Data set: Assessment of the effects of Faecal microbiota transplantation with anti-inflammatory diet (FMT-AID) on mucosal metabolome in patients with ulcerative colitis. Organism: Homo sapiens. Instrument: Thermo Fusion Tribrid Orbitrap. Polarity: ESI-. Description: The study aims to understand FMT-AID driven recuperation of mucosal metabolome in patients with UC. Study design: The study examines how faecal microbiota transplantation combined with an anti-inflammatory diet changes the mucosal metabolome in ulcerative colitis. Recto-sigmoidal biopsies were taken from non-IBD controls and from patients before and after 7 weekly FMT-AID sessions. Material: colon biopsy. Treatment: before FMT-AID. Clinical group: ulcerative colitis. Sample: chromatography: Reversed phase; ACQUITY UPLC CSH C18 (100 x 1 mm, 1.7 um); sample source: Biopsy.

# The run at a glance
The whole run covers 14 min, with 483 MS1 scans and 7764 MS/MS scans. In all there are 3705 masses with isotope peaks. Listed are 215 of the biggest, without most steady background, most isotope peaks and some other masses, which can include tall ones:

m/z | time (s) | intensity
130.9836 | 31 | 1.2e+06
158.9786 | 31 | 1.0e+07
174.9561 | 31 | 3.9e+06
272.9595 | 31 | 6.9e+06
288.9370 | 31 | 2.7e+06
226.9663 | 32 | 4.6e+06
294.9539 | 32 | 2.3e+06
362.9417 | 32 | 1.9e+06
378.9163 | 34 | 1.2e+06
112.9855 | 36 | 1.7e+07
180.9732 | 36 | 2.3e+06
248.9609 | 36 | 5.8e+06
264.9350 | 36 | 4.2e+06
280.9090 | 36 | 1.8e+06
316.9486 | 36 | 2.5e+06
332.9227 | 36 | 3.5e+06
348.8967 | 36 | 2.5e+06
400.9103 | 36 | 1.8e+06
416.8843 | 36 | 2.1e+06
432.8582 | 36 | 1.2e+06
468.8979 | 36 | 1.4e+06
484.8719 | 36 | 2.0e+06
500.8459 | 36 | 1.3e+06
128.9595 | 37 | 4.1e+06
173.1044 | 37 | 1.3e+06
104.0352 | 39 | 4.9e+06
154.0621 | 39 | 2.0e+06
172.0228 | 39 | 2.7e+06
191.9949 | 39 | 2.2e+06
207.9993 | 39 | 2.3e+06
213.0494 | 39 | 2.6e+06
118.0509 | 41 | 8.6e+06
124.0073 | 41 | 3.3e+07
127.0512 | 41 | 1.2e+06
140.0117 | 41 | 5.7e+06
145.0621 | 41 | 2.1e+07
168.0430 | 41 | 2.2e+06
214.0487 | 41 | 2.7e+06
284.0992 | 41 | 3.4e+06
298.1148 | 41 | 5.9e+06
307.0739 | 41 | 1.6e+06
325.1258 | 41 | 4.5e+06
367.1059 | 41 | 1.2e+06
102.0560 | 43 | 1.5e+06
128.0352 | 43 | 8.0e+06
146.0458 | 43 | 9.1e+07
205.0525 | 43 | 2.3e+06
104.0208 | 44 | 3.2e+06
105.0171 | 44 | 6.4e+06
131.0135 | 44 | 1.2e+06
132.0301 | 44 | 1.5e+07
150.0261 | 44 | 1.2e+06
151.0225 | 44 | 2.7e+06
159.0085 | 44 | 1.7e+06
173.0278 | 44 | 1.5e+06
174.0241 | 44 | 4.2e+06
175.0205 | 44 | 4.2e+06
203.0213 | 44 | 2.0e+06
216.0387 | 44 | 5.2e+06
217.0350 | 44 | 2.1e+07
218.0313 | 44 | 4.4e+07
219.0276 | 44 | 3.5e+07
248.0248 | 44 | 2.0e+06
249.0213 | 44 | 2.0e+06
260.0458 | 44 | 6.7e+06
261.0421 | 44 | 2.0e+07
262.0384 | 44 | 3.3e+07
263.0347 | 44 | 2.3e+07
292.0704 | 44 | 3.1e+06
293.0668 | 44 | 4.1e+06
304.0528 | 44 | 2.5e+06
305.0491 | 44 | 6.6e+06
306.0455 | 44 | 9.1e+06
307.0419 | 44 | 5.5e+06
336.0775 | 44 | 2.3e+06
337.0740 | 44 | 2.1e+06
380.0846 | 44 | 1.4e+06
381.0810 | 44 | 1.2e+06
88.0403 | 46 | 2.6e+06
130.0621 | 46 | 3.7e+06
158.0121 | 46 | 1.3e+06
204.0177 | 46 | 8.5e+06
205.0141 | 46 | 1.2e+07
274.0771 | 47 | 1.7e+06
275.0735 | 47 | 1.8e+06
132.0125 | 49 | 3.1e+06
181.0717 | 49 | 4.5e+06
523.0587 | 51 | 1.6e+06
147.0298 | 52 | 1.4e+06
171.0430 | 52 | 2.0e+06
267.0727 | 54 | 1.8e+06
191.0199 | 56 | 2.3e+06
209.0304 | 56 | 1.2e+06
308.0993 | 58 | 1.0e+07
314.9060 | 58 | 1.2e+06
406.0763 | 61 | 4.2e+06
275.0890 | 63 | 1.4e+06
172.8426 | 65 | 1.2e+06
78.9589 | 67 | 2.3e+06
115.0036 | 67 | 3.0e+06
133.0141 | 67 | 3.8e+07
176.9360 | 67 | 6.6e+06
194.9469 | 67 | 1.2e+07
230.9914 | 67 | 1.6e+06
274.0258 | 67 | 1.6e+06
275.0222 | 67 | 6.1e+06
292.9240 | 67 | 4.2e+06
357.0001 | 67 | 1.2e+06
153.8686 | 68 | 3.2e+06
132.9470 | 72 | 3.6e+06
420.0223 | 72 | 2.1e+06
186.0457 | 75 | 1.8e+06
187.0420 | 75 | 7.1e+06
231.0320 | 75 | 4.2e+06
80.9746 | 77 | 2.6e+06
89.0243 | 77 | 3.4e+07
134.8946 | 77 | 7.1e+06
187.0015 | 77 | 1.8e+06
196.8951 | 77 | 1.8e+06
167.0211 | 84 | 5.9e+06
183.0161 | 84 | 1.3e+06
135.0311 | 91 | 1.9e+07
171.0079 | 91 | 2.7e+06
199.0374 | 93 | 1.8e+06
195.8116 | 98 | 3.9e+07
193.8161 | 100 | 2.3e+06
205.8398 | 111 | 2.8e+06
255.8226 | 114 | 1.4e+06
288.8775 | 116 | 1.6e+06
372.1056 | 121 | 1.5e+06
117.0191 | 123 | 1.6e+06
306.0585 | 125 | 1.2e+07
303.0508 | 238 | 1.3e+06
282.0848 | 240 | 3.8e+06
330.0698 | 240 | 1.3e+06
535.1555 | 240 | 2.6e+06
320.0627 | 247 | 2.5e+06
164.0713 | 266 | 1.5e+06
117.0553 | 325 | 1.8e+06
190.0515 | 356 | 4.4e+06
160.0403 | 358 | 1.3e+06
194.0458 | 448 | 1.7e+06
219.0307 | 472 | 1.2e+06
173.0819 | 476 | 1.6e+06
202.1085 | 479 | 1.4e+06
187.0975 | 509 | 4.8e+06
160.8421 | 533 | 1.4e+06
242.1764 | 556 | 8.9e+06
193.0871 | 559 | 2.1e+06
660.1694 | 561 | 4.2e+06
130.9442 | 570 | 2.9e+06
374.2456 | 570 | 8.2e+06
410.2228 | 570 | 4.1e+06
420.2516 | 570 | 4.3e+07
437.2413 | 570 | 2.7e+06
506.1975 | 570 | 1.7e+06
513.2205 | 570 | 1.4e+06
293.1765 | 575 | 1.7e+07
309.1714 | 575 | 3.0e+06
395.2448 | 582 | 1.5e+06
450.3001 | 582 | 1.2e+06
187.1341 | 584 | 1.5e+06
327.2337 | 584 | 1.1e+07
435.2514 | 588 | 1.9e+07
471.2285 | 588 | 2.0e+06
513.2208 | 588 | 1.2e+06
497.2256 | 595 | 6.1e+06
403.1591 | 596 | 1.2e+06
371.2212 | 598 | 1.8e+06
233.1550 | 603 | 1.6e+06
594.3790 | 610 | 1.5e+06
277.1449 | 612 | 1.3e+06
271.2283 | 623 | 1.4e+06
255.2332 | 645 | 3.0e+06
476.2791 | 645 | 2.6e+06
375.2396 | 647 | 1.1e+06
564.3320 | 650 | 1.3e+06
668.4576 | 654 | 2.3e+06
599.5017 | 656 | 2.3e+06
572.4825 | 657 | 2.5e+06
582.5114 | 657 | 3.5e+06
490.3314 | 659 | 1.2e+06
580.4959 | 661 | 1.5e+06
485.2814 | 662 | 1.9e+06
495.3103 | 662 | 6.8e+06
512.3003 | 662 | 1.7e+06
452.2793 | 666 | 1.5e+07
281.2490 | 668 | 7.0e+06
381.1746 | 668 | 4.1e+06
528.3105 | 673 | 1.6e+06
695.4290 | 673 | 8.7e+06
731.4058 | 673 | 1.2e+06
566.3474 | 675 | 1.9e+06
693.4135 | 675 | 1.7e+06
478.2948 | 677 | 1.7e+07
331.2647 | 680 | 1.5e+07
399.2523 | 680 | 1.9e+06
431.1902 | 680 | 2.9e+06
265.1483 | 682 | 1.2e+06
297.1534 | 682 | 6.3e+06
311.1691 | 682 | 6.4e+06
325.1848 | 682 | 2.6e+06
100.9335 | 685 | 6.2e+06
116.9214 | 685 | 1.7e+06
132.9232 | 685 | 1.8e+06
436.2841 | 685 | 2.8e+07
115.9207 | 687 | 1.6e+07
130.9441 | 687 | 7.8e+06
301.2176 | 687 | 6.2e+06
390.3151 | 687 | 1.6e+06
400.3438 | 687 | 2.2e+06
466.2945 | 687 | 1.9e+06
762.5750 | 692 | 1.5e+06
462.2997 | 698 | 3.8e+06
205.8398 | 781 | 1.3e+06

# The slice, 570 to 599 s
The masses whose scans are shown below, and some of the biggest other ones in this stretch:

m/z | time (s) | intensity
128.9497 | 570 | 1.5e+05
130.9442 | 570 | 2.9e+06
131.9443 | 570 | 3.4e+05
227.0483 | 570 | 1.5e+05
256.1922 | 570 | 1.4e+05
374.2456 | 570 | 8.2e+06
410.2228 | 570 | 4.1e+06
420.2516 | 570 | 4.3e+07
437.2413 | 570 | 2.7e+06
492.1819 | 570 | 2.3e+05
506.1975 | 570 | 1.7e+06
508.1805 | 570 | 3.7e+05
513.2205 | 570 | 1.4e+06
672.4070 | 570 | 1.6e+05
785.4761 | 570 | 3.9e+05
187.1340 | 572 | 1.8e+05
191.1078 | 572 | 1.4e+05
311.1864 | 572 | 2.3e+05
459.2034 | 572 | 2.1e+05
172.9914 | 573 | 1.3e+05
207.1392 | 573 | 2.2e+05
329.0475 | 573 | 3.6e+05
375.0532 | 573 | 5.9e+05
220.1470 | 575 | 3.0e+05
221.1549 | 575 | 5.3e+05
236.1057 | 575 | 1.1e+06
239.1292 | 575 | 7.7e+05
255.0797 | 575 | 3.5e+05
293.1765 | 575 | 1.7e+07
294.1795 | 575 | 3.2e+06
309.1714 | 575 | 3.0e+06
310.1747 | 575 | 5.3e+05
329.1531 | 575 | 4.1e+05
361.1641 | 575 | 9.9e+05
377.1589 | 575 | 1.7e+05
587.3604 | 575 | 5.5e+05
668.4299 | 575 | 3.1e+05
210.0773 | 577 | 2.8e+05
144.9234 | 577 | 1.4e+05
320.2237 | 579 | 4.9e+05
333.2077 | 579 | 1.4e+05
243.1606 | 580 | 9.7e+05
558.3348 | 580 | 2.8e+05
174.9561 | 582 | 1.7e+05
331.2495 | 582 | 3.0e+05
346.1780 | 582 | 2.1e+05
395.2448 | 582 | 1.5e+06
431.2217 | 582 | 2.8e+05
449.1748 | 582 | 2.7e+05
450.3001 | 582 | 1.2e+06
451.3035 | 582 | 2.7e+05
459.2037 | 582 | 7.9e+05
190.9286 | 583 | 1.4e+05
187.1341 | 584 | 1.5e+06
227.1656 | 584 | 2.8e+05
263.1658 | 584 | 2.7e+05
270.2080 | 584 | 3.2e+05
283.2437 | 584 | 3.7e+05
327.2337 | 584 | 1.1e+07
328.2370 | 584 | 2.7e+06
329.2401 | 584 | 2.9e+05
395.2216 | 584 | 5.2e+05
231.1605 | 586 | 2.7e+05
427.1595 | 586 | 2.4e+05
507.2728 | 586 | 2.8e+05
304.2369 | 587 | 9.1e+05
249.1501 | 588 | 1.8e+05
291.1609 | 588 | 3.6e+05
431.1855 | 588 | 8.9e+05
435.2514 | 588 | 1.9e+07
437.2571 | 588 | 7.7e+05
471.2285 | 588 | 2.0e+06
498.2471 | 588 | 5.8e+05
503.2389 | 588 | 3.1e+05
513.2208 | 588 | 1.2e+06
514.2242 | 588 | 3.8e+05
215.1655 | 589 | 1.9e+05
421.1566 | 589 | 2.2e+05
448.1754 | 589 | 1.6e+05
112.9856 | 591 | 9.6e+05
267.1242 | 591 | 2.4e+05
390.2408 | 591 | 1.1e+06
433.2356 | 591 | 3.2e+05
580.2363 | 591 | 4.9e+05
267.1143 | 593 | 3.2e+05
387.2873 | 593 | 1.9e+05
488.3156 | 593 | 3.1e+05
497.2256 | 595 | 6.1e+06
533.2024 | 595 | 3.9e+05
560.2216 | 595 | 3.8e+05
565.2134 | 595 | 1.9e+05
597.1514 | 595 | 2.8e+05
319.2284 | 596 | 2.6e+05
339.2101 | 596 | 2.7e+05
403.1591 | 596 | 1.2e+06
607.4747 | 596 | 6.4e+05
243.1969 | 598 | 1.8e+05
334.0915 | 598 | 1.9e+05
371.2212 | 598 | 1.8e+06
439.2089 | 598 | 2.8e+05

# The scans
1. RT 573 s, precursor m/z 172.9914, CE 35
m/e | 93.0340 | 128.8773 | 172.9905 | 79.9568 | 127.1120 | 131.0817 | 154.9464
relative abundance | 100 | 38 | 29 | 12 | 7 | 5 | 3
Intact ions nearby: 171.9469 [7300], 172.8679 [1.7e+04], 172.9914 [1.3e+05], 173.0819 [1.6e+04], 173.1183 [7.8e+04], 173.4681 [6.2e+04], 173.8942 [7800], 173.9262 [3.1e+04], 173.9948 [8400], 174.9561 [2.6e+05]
Likely Phenylsulfate, O=S(=O)(O)Oc1ccccc1 (C6H6O4S, [M-H]-). Confidence 0.85. The spectrum may be mixed.
Peak assignments: 93.0340 = C6H5O- from *Oc1ccccc1 | 172.9905 = C6H5O4S- precursor
Ranked candidates for C6H6O4S [M-H]-: Phenylsulfate, O=S(=O)(O)Oc1ccccc1: 0.85 | not listed: 0.15

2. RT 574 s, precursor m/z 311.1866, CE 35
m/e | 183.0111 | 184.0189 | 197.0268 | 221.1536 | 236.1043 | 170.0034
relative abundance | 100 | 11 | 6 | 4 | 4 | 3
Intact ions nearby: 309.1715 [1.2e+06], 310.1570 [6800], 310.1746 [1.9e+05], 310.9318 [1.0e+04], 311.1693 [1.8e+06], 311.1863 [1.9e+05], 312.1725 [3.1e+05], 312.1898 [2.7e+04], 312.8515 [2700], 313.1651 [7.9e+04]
Composition C17H27O5-; not identified further. Another ion of the same compound would help confirm this. The spectrum may be mixed.

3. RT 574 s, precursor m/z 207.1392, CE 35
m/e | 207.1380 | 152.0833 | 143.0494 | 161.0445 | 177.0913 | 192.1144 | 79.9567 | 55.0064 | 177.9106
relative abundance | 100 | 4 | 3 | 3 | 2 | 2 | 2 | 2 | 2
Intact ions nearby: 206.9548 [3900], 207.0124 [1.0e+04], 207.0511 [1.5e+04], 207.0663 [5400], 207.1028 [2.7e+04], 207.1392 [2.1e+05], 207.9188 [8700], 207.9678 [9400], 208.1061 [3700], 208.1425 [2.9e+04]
C13H19O2-; most likely C13H20O2 as [M-H]-. No structure assigned.

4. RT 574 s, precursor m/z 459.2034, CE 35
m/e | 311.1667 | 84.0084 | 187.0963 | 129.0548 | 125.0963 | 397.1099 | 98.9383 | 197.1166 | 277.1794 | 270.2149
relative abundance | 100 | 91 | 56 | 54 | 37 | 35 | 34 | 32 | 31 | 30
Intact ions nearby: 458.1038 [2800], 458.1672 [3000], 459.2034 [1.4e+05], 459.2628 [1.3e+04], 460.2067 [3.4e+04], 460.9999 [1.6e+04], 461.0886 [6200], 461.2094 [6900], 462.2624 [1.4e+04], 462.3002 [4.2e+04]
Tentative composition C25H31O8-. A better scan would help confirm this.

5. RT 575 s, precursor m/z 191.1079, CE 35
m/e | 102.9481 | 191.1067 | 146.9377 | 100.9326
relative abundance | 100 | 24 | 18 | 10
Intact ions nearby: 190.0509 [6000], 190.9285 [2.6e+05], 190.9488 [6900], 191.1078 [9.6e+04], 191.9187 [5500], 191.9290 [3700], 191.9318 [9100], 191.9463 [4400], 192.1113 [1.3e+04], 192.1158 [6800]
Tentative composition C12H15O2-. Much of the strong signal is not assigned to this ion. The spectrum may be mixed.

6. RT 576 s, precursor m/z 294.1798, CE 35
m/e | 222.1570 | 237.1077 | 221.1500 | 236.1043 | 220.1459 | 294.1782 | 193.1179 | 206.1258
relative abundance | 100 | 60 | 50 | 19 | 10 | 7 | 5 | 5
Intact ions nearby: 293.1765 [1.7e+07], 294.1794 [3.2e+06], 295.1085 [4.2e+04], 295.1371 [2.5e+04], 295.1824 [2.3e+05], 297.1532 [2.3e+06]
Composition C17H25O4-; not identified further. What was isolated is the M+1 isotope of that ion.

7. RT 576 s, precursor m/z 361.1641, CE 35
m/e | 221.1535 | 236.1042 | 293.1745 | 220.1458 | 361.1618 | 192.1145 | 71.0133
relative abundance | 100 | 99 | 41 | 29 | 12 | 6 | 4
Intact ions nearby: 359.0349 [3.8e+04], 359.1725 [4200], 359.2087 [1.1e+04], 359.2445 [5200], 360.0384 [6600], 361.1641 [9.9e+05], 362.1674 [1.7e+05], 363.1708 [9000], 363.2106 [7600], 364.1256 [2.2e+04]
Tentatively CC(C)(C)C1=CC(O)(CCC(=O)O)C=C(C(C)(C)C)C1=O (C17H26O4, [M-H+HCOONa]-). Another ion of the same compound would help confirm this. Confidence 0.64.
Peak assignments: 71.0133 = C3H3O2- | 220.1458 = C14H20O2-• | 221.1535 = C14H21O2- | 236.1042 = C13H16O4-• | 293.1745 = C17H25O4- (loss of CHNaO2) | 361.1618 = C18H26NaO6- precursor

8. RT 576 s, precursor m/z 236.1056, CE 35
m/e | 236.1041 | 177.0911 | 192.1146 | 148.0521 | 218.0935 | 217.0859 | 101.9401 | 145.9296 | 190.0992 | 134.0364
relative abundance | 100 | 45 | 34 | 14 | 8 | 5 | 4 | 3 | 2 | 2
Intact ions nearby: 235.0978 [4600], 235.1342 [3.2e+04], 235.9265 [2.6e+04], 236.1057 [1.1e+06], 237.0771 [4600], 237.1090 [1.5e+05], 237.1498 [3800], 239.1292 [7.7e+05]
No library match. Formula candidates: C9H19NO4P-, score 0.16. Losses from the precursor: H2O to 218.0935, CO2 to 192.1146.

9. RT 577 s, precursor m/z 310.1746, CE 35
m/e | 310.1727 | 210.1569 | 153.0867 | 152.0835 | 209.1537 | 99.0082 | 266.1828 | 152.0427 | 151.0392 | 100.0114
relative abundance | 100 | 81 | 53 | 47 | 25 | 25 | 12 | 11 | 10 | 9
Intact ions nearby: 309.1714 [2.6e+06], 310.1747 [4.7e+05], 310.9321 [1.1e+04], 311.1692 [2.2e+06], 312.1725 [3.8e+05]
Composition C17H25O5-; not identified further. What was isolated is the M+1 isotope of that ion.

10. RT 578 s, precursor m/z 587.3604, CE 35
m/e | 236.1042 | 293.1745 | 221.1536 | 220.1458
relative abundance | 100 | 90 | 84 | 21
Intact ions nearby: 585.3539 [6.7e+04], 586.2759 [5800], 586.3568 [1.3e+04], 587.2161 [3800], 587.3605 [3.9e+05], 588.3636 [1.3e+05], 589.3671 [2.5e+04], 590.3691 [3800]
Appears at about the same time as scan 7, and the two masses fit one molecule, C17H26O4, as [M-H+HCOONa]- there and [2M-H]- here. So this ion is probably C34H51O8-.
Peak assignments: 220.1458 = C14H20O2-• | 221.1536 = C14H21O2- | 236.1042 = C13H16O4-• | 293.1745 = C17H25O4-

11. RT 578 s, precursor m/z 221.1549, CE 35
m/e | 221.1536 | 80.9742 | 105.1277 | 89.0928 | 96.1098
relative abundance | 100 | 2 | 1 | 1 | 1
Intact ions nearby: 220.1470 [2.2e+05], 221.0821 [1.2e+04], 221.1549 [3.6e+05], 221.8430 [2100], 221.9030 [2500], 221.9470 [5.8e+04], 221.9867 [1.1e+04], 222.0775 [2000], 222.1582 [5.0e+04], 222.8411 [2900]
Tentative composition C14H21O2-. Possibly formed in the source.

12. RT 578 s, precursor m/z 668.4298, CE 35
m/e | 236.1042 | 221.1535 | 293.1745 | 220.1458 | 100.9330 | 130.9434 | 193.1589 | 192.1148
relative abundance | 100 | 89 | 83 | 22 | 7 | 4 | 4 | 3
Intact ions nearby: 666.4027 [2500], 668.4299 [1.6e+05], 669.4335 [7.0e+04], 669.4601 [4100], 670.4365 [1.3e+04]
Level 4: C36H64NO8P | [M-H]-.
Peak assignments: 221.1535 = C14H21O2- | 236.1042 = C9H19NO4P- | 293.1745 = C17H25O4-

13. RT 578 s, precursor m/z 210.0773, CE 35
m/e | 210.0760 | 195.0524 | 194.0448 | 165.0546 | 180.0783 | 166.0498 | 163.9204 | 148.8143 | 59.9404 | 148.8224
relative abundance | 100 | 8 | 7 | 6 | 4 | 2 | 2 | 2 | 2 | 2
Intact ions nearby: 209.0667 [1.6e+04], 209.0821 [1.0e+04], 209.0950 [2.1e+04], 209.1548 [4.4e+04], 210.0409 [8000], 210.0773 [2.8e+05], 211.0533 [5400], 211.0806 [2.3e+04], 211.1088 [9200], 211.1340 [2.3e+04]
C10H12NO4-; most likely C10H13NO4 as [M-H]-. No structure assigned. Confidence 0.96.
Peak assignments: 165.0546 = C9H9O3- (loss of CH3NO) | 166.0498 = C8H8NO3- (loss of C2H4O) | 194.0448 = C9H8NO4- (loss of CH4) | 195.0524 = C9H9NO4-• | 210.0760 = C10H12NO4- precursor
Ranked candidates for C10H13NO4 [M-H]-: 3-tert-butyl-5-nitrobenzene-1,2-diol, CC(C)(C)c1cc([N+](=O)[O-])cc(O)c1O: 0.46 | 5-tert-butyl-3-nitrobenzene-1,2-diol, CC(C)(C)c1cc(O)c(O)c([N+](=O)[O-])c1: 0.11 | not listed: 0.43

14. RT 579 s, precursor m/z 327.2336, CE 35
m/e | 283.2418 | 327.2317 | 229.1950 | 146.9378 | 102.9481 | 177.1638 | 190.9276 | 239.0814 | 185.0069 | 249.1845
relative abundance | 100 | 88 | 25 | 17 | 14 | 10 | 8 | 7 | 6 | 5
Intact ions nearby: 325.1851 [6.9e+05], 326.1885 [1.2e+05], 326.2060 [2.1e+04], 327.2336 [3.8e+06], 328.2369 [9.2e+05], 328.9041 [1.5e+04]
Likely the lipid FA 22:6 (C22H32O2, [M-H]-). Confidence 0.89.
Peak assignments: 177.1638 = C13H21- | 229.1950 = C17H25- (loss of C5H6O2) | 249.1845 = C16H25O2- (loss of C6H6) | 283.2418 = C21H31- (loss of CO2) | 327.2317 = C22H31O2- precursor

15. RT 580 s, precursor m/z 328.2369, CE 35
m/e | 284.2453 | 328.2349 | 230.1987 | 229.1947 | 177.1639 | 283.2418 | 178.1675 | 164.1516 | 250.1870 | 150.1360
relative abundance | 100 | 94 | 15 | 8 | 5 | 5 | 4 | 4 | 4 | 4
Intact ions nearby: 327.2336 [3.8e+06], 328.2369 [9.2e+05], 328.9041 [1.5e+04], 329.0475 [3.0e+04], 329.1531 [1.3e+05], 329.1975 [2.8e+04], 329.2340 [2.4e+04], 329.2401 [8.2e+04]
Composition C22H31O2-; not identified further. What was isolated is the M+1 isotope of that ion.

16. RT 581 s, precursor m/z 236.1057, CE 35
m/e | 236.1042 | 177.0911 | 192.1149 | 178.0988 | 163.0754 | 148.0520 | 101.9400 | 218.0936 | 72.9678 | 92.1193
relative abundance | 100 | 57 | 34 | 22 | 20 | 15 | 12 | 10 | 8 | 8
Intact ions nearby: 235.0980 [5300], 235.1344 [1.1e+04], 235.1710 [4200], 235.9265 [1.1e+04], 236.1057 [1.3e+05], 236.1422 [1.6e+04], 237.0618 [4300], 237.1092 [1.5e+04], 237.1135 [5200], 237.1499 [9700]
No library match. Formula candidates: C9H19NO4P-, score 0.21. Losses from the precursor: H2O to 218.0936, CO2 to 192.1149.

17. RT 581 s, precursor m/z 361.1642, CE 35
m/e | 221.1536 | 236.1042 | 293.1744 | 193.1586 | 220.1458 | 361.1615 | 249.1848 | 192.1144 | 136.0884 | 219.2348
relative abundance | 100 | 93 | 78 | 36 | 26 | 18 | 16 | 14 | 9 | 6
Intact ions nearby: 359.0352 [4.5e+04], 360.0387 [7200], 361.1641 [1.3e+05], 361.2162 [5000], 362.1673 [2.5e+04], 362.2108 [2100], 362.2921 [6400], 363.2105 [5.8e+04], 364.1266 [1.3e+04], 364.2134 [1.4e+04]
Tentatively CC(C)(C)C1=CC(O)(CCC(=O)O)C=C(C(C)(C)C)C1=O (C17H26O4, [M-H+HCOONa]-). Another ion of the same compound would help confirm this. Confidence 0.64.
Peak assignments: 192.1144 = C12H16O2-• | 193.1586 = C13H21O- | 220.1458 = C14H20O2-• | 221.1536 = C14H21O2- | 236.1042 = C13H16O4-• | 249.1848 = C16H25O2- | 293.1744 = C17H25O4- (loss of CHNaO2) | 361.1615 = C18H26NaO6- precursor

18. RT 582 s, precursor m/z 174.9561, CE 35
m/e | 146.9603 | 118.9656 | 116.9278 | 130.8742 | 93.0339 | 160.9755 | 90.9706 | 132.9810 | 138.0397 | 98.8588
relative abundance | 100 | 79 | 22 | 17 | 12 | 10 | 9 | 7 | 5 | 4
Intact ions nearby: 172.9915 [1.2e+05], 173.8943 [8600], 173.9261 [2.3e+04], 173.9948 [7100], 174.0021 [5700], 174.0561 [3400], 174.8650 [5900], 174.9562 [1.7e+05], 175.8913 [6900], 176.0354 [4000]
Reads as calcium adduct ion (CaC3H3O6-). Confidence 0.89.

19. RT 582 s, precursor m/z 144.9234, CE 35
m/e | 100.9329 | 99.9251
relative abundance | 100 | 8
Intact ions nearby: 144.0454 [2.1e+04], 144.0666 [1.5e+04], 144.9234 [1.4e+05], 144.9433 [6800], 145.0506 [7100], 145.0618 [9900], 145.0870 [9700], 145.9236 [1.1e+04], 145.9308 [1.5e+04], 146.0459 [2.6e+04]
Reads as inorganic or metal-containing ion. Confidence 0.80.

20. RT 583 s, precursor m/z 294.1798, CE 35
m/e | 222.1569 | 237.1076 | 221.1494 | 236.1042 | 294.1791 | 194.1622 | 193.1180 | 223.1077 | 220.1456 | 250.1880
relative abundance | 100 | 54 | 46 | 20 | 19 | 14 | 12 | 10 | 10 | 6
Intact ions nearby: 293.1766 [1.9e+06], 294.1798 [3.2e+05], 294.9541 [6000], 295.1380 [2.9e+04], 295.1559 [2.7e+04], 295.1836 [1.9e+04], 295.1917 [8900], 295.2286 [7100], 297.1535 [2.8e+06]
Composition C17H25O4-; not identified further. What was isolated is the M+1 isotope of that ion.

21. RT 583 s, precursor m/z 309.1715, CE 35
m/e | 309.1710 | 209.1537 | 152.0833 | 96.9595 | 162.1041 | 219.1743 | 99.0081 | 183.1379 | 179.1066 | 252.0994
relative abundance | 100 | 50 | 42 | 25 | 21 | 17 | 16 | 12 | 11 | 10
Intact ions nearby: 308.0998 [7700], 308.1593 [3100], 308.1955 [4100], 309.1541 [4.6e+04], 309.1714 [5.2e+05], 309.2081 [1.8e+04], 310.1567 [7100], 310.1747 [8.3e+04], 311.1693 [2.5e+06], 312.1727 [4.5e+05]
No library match. Formula: undetermined.

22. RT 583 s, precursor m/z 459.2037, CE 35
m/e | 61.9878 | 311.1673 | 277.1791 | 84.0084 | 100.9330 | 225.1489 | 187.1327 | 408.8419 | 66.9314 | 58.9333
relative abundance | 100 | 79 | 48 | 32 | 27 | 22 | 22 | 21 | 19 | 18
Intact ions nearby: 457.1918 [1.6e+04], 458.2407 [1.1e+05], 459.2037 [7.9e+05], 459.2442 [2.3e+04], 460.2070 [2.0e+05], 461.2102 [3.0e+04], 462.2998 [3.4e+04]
Tentative composition C25H31O8-. A better scan would help confirm this.

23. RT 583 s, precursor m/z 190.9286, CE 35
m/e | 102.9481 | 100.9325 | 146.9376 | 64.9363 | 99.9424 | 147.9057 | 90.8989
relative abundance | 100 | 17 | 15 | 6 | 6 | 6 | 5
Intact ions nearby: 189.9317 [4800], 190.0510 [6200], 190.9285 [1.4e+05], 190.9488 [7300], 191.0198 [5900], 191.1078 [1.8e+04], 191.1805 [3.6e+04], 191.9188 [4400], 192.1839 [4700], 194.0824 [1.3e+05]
Reads as inorganic or metal-containing ion. Confidence 0.80.

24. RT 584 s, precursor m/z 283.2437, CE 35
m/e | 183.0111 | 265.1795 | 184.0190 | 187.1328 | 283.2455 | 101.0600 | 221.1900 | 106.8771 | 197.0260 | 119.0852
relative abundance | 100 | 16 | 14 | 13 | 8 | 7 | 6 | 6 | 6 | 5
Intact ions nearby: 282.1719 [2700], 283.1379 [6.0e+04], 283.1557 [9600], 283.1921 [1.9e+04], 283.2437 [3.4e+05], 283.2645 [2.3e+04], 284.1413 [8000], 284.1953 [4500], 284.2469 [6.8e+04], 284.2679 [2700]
Composition C21H31-; not identified further. Possibly formed in the source.

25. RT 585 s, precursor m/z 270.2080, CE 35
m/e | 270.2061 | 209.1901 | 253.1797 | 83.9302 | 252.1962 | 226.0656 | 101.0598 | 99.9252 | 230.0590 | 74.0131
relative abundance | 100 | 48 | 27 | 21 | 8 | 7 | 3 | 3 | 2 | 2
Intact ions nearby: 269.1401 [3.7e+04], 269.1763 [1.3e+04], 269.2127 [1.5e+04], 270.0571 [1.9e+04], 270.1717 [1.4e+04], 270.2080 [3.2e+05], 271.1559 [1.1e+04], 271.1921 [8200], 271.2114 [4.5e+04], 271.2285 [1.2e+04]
C15H28NO3-; most likely C15H29NO3 as [M-H]-. No structure assigned. Confidence 0.98.
Peak assignments: 101.0598 = C5H9O2- | 209.1901 = C14H25O- (loss of CH3NO2) | 252.1962 = C15H26NO2- (loss of H2O) | 253.1797 = C15H25O3- (loss of NH3) | 270.2061 = C15H28NO3- precursor
Ranked candidates for C15H29NO3 [M-H]-: 15-amino-15-oxopentadecanoic acid, NC(=O)CCCCCCCCCCCCCC(=O)O (in silico): 0.20 | not listed: 0.80

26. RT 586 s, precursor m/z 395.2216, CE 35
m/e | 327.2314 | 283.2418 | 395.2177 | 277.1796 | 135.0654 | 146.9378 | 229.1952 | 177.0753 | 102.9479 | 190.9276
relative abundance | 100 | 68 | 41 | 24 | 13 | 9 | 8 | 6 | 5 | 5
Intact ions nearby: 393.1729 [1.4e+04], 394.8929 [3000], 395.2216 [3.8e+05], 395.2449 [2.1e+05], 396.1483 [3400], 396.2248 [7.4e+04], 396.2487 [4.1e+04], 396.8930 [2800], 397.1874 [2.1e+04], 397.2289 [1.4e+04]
Appears at about the same time as scan 14, and together they fit one molecule, C22H32O2, as [M-H]- there and [M-H+HCOONa]- here. Likely the lipid FA 22:6 (C22H32O2, [M-H+HCOONa]-). Another ion of the same compound would help confirm this. Confidence 0.74.
Peak assignments: 135.0654 = C5H11O4- | 229.1952 = C17H25- | 277.1796 = C17H25O3- | 283.2418 = C21H31- | 327.2314 = C22H31O2- (loss of CHNaO2) | 395.2177 = C23H32NaO4- precursor

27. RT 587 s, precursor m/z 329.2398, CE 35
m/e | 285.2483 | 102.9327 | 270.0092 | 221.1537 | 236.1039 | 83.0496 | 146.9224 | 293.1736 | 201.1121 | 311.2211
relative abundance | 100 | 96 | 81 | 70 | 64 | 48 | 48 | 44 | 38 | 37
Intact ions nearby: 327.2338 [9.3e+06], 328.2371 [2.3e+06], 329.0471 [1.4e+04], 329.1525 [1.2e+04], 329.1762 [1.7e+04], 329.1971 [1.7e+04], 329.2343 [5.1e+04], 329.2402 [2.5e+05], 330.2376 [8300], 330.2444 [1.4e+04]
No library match. Formula: undetermined. Losses from the precursor: CO2 to 285.2483.

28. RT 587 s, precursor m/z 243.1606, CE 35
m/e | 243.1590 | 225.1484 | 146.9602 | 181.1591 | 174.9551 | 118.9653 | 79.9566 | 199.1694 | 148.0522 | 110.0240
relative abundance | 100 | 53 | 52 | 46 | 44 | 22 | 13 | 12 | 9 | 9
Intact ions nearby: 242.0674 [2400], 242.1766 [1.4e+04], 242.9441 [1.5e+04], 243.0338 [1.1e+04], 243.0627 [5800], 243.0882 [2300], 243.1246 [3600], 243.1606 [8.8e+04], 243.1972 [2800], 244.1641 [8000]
Likely Brassylic acid, O=C(O)CCCCCCCCCCCC(=O)O or a close isomer (C13H24O4, [M-H]-).

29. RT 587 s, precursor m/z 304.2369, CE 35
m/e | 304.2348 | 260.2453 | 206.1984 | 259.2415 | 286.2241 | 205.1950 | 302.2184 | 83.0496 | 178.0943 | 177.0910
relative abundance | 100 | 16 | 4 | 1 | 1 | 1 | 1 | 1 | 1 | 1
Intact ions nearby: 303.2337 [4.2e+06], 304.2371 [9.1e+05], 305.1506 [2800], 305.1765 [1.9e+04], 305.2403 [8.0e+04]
Composition C20H31O2-; not identified further. What was isolated is the M+1 isotope of that ion.

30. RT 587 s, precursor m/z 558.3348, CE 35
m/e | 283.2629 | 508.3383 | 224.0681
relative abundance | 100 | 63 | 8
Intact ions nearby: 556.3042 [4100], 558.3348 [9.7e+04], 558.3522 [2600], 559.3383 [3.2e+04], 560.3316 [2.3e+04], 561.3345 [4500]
Likely the lipid LPC 18:0 (C26H54NO7P, [M+Cl]-). Confidence 0.86.
Peak assignments: 283.2629 = C18H35O2-

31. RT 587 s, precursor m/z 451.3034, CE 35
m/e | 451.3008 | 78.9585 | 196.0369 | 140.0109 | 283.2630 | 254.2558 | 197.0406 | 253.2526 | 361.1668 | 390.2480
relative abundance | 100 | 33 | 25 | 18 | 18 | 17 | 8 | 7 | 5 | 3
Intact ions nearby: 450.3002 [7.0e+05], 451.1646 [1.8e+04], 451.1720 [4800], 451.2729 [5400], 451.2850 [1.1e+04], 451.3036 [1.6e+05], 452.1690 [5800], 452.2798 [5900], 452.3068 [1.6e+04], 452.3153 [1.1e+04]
Tentative composition C22H45NO6P-. What was isolated is the M+1 isotope of that ion. Confidence 0.88.

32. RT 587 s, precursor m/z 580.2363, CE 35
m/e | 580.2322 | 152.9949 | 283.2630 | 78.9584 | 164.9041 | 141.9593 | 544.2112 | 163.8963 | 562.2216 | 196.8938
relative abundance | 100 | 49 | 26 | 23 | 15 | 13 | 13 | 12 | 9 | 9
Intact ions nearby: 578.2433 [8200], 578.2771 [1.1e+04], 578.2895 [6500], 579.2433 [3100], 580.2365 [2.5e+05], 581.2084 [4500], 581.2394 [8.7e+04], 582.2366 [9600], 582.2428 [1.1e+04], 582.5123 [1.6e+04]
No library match. Formula: undetermined. Losses from the precursor: H2O to 562.2216, 2 H2O to 544.2112.

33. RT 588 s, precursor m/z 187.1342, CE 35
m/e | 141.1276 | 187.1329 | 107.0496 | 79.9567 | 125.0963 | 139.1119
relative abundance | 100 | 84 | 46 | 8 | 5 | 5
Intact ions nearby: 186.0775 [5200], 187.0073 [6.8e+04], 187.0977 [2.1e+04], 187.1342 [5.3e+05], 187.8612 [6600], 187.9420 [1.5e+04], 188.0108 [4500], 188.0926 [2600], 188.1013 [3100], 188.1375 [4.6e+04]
Composition C10H19O3-; not identified further. Confidence 1.00.
Peak assignments: 107.0496 = C7H7O- | 125.0963 = C8H13O- (loss of C2H6O2) | 139.1119 = C9H15O- (loss of CH4O2) | 141.1276 = C9H17O- (loss of CH2O2) | 187.1329 = C10H19O3- precursor

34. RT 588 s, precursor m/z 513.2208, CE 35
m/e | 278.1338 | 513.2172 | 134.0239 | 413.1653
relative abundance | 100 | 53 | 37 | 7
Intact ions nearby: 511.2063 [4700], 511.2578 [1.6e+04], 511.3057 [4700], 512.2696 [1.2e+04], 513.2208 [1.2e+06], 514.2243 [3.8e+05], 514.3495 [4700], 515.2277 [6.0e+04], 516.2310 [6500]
Tentatively CC(C)c1c(C(=O)Nc2ccccc2)c(-c2ccccc2)c(-c2ccc(F)cc2)n1CCC(O)CC(=O)O or a related isomer (C31H31FN2O4, [M-H]-). Confidence 0.52. Likely class: Pyrroles.
Peak assignments: 134.0239 = C7H4NO2- | 278.1338 = C19H17FN- | 413.1653 = C26H22FN2O2- | 513.2172 = C31H30FN2O4- precursor

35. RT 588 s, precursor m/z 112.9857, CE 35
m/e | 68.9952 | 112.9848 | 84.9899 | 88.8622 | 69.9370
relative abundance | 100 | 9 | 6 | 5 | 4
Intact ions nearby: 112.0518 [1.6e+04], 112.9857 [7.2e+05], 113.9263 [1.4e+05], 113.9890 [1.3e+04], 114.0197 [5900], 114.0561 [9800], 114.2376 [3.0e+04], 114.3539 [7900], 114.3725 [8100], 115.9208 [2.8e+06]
Composition C2F3O2-; not identified further. Confidence 1.00.
Peak assignments: 68.9952 = CF3- (loss of CO2) | 84.9899 = CF3O- (loss of CO) | 112.9848 = C2F3O2- precursor

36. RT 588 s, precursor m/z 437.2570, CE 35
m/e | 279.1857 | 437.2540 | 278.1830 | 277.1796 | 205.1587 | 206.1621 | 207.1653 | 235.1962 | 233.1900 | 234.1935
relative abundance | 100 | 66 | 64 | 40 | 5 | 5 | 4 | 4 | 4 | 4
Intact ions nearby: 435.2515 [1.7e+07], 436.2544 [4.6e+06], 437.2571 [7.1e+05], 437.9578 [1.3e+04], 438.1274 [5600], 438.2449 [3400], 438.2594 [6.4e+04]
Tentative composition C23H35N2O6-. What was isolated is the M+2 isotope of that ion. Confidence 0.66.

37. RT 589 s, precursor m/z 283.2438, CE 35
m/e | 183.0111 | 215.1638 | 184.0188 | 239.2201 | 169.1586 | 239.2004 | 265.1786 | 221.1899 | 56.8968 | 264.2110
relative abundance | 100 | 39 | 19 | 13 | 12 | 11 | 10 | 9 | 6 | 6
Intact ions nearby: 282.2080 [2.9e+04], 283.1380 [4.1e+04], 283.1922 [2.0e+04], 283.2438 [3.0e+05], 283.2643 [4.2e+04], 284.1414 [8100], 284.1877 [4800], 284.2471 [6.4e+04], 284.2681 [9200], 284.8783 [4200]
Composition C21H31-; not identified further. Possibly formed in the source.

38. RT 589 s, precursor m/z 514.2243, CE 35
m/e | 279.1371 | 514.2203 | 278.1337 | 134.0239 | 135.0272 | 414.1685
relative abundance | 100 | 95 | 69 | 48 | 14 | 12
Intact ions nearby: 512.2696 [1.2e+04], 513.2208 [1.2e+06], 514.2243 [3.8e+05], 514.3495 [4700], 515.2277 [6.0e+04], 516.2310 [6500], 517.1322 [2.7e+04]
Tentatively CC(C)c1c(C(=O)Nc2ccccc2)c(-c2ccccc2)c(-c2ccc(F)cc2)n1CCC(O)CC(=O)O or a related isomer (C31H31FN2O4, [M-H]-). Confidence 0.51. Likely class: Pyrroles. What was isolated is the M+1 isotope of that ion.

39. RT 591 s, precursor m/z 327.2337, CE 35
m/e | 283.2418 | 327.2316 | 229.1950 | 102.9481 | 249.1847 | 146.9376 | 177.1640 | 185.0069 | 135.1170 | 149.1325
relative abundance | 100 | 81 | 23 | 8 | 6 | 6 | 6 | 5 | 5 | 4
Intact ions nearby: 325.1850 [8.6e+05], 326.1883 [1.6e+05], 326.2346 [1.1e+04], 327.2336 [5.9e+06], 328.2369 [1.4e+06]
Level 3: C22H32O2 | [M-H]- | FA 22:6 or isomer. Double-bond position and branching are not determined.
Peak assignments: 135.1170 = C10H15- | 149.1325 = C11H17- | 177.1640 = C13H21- | 229.1950 = C17H25- (loss of C5H6O2) | 249.1847 = C16H25O2- (loss of C6H6) | 283.2418 = C21H31- (loss of CO2) | 327.2316 = C22H31O2- precursor

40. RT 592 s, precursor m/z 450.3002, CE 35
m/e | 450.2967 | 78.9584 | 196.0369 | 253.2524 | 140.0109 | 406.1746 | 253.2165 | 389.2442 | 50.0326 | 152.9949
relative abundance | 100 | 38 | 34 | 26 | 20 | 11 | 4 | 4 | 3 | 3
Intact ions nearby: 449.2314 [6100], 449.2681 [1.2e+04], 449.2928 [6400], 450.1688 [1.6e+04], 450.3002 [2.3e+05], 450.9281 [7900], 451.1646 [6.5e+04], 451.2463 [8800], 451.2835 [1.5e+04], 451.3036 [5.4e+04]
Composition C22H45NO6P-; not identified further. Confidence 1.00.
Peak assignments: 78.9584 = O3P- | 140.0109 = C2H7NO4P- | 152.9949 = C3H6O5P- | 196.0369 = C5H11NO5P- | 253.2165 = C16H29O2- | 253.2524 = C17H33O- | 389.2442 = C20H38O5P- (loss of C2H7NO) | 450.2967 = C22H45NO6P- precursor

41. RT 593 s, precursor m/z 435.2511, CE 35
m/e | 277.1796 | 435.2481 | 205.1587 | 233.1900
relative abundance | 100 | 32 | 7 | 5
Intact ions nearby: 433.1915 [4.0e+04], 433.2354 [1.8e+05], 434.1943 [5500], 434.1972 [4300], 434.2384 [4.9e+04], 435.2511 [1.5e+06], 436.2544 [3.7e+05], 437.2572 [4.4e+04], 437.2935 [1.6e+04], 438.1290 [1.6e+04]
C23H35N2O6-; most likely C23H36N2O6 as [M-H]-. No structure assigned. Confidence 0.97.
Peak assignments: 205.1587 = C14H21O- | 233.1900 = C16H25O- | 277.1796 = C17H25O3- | 435.2481 = C23H35N2O6- precursor
Ranked candidates for C23H36N2O6 [M-H]-: CC(C)(C)c1cc(CCC(=O)OCCNC(=O)C(=O)NCCO)cc(C(C)(C)C)c1O (in silico): 0.21 | not listed: 0.79

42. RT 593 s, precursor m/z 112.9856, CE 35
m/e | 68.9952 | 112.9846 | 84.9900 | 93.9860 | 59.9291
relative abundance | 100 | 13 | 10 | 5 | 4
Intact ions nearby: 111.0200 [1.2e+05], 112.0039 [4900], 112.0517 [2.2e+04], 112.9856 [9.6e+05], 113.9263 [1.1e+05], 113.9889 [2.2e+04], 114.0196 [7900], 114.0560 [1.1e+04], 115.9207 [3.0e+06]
Composition C2F3O2-; not identified further. Confidence 0.93.
Peak assignments: 68.9952 = CF3- (loss of CO2) | 84.9900 = CF3O- (loss of CO) | 112.9846 = C2F3O2- precursor

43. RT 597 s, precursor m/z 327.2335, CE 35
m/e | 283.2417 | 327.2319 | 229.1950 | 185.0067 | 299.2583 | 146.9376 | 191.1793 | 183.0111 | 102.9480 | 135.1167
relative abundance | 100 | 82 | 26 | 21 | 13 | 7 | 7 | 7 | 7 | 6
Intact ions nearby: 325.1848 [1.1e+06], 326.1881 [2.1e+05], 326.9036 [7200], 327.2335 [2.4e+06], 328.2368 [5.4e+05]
Lipid FA 22:6 (C22H32O2, [M-H]-); chains and positions are not fixed. Confidence 0.94.
Peak assignments: 135.1167 = C10H15- | 191.1793 = C14H23- | 229.1950 = C17H25- (loss of C5H6O2) | 283.2417 = C21H31- (loss of CO2) | 327.2319 = C22H31O2- precursor

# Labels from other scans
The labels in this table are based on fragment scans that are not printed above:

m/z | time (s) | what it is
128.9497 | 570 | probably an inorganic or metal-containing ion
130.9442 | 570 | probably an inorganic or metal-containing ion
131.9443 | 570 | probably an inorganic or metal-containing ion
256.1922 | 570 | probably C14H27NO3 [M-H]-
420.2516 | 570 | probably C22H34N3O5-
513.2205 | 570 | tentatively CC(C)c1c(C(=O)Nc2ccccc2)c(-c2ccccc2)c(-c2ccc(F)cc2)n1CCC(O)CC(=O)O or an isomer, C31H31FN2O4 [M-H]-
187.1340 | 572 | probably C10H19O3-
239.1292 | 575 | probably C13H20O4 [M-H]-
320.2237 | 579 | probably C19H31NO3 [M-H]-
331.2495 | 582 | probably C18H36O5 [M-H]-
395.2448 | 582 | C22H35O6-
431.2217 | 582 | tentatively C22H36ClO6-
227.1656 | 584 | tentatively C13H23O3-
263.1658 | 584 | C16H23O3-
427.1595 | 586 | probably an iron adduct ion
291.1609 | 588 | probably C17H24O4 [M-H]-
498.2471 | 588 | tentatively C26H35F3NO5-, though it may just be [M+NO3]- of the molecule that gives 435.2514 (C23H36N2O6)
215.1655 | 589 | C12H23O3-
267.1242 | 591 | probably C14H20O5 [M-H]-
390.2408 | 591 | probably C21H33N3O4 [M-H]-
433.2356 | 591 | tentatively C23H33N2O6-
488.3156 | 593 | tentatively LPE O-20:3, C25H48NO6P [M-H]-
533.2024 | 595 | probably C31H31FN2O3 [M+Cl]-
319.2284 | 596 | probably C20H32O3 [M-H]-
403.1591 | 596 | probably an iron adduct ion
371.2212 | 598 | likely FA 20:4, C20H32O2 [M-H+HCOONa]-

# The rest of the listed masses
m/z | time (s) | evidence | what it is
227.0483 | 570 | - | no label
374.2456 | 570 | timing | probably [M-H]- of the molecule that gives 420.2516 (C21H33N3O3)
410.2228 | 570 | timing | probably [M+Cl]- of the molecule that gives 420.2516 (C21H33N3O3)
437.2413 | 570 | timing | probably [M+NO3]- of the molecule that gives 420.2516 (C21H33N3O3)
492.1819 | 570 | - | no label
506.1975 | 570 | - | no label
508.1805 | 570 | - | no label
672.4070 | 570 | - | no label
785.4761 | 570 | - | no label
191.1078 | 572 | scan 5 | tentatively C12H15O2- (the spectrum may be mixed)
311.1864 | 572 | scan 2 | probably C17H27O5- (the spectrum may be mixed)
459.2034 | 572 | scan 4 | tentatively C25H31O8-
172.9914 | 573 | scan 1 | likely Phenylsulfate, C6H6O4S [M-H]- (the spectrum may be mixed)
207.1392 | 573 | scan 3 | probably C13H20O2 [M-H]-
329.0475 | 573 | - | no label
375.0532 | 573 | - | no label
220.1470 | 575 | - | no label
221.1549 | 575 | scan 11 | tentatively C14H21O2-
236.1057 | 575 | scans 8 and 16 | no label
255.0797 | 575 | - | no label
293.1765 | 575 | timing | probably [M-H]- of the molecule that gives 361.1641 (tentatively CC(C)(C)C1=CC(O)(CCC(=O)O)C=C(C(C)(C)C)C1=O), usually a lab contaminant
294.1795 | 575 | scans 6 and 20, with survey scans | probably an isotope peak of 293.1765
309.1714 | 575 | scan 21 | no label
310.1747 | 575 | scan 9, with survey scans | probably an isotope peak of 309.1714
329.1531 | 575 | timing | probably [M+Cl]- of the molecule that gives 361.1641 (tentatively CC(C)(C)C1=CC(O)(CCC(=O)O)C=C(C(C)(C)C)C1=O), usually a lab contaminant
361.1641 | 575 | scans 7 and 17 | tentatively CC(C)(C)C1=CC(O)(CCC(=O)O)C=C(C(C)(C)C)C1=O, C17H26O4 [M-H+HCOONa]-, usually a lab contaminant
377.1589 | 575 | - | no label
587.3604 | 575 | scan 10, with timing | probably [2M-H]- of the molecule that gives 361.1641 (tentatively CC(C)(C)C1=CC(O)(CCC(=O)O)C=C(C(C)(C)C)C1=O), usually a lab contaminant
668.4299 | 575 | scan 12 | probably C36H64NO8P [M-H]-
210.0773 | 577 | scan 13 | probably C10H13NO4 [M-H]-
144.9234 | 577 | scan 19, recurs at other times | probably an inorganic or metal-containing ion (perhaps background, or a peak's tail)
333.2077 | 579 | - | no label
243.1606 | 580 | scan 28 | likely Brassylic acid or an isomer, C13H24O4 [M-H]-, usually a lab contaminant
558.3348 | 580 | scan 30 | likely LPC 18:0, C26H54NO7P [M+Cl]-
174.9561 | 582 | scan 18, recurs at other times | probably a calcium adduct ion (perhaps background, or a peak's tail)
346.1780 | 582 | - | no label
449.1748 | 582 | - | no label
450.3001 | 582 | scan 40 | C22H45NO6P-
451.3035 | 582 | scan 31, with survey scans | probably an isotope peak of 450.3001
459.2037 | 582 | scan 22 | tentatively C25H31O8-
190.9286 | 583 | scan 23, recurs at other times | probably an inorganic or metal-containing ion (perhaps background, or a peak's tail)
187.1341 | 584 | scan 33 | C10H19O3-
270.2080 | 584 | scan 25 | probably C15H29NO3 [M-H]-
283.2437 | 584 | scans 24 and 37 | probably C21H31-
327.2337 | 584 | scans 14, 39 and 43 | likely FA 22:6, C22H32O2 [M-H]-
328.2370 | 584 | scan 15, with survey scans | probably an isotope peak of 327.2337
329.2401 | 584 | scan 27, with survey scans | probably an isotope peak of 327.2337
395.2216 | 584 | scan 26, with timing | probably [M-H+HCOONa]- of the molecule that gives 327.2337 (likely FA 22:6)
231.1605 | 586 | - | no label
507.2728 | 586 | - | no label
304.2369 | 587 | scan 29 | perhaps an isotope peak of C20H31O2-
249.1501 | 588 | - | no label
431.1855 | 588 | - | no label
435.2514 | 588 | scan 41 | probably C23H36N2O6 [M-H]-
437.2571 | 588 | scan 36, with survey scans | probably an isotope peak of 435.2514
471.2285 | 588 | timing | probably [M+Cl]- of the molecule that gives 435.2514 (C23H36N2O6)
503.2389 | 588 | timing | probably [M-H+HCOONa]- of the molecule that gives 435.2514 (C23H36N2O6)
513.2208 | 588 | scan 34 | tentatively CC(C)c1c(C(=O)Nc2ccccc2)c(-c2ccccc2)c(-c2ccc(F)cc2)n1CCC(O)CC(=O)O or an isomer, C31H31FN2O4 [M-H]-
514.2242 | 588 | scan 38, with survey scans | probably an isotope peak of 513.2208
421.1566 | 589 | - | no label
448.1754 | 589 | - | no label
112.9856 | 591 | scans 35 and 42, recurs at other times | C2F3O2- (perhaps background, or a peak's tail)
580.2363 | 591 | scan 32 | no label
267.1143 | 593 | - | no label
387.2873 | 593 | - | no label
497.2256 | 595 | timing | probably [M-H]- of the molecule that gives 533.2024 (C31H31FN2O3)
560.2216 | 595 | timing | probably [M+NO3]- of the molecule that gives 533.2024 (C31H31FN2O3)
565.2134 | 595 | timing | probably [M-H+HCOONa]- of the molecule that gives 533.2024 (C31H31FN2O3)
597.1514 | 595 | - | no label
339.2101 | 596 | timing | probably [M+Cl]- of the molecule that gives 371.2212 (likely FA 20:4)
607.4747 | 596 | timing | probably [2M-H]- of the molecule that gives 371.2212 (likely FA 20:4)
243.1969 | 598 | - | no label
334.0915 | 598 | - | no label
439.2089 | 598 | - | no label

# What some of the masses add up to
- At 570 s, 4 masses probably come from one molecule, C21H33N3O3: 420.2516 [M+HCOO]-, 374.2456 [M-H]-, 410.2228 [M+Cl]- and 437.2413 [M+NO3]-.
- At 575 s, 4 masses probably come from one molecule, tentatively CC(C)(C)C1=CC(O)(CCC(=O)O)C=C(C(C)(C)C)C1=O (C17H26O4), usually a lab contaminant: 361.1641 [M-H+HCOONa]-, 293.1765 [M-H]-, 329.1531 [M+Cl]- and 587.3604 [2M-H]-.
- At 584 s, 2 masses probably come from one molecule, likely FA 22:6 (C22H32O2): 327.2337 [M-H]- and 395.2216 [M-H+HCOONa]-.
- At 588 s, 3 masses probably come from one molecule, C23H36N2O6: 435.2514 [M-H]-, 471.2285 [M+Cl]- and 503.2389 [M-H+HCOONa]-.
- At 595 s, 4 masses probably come from one molecule, C31H31FN2O3: 533.2024 [M+Cl]-, 497.2256 [M-H]-, 560.2216 [M+NO3]- and 565.2134 [M-H+HCOONa]-.
- At 598 s, 3 masses probably come from one molecule, likely FA 20:4 (C20H32O2): 371.2212 [M-H+HCOONa]-, 339.2101 [M+Cl]- and 607.4747 [2M-H]-.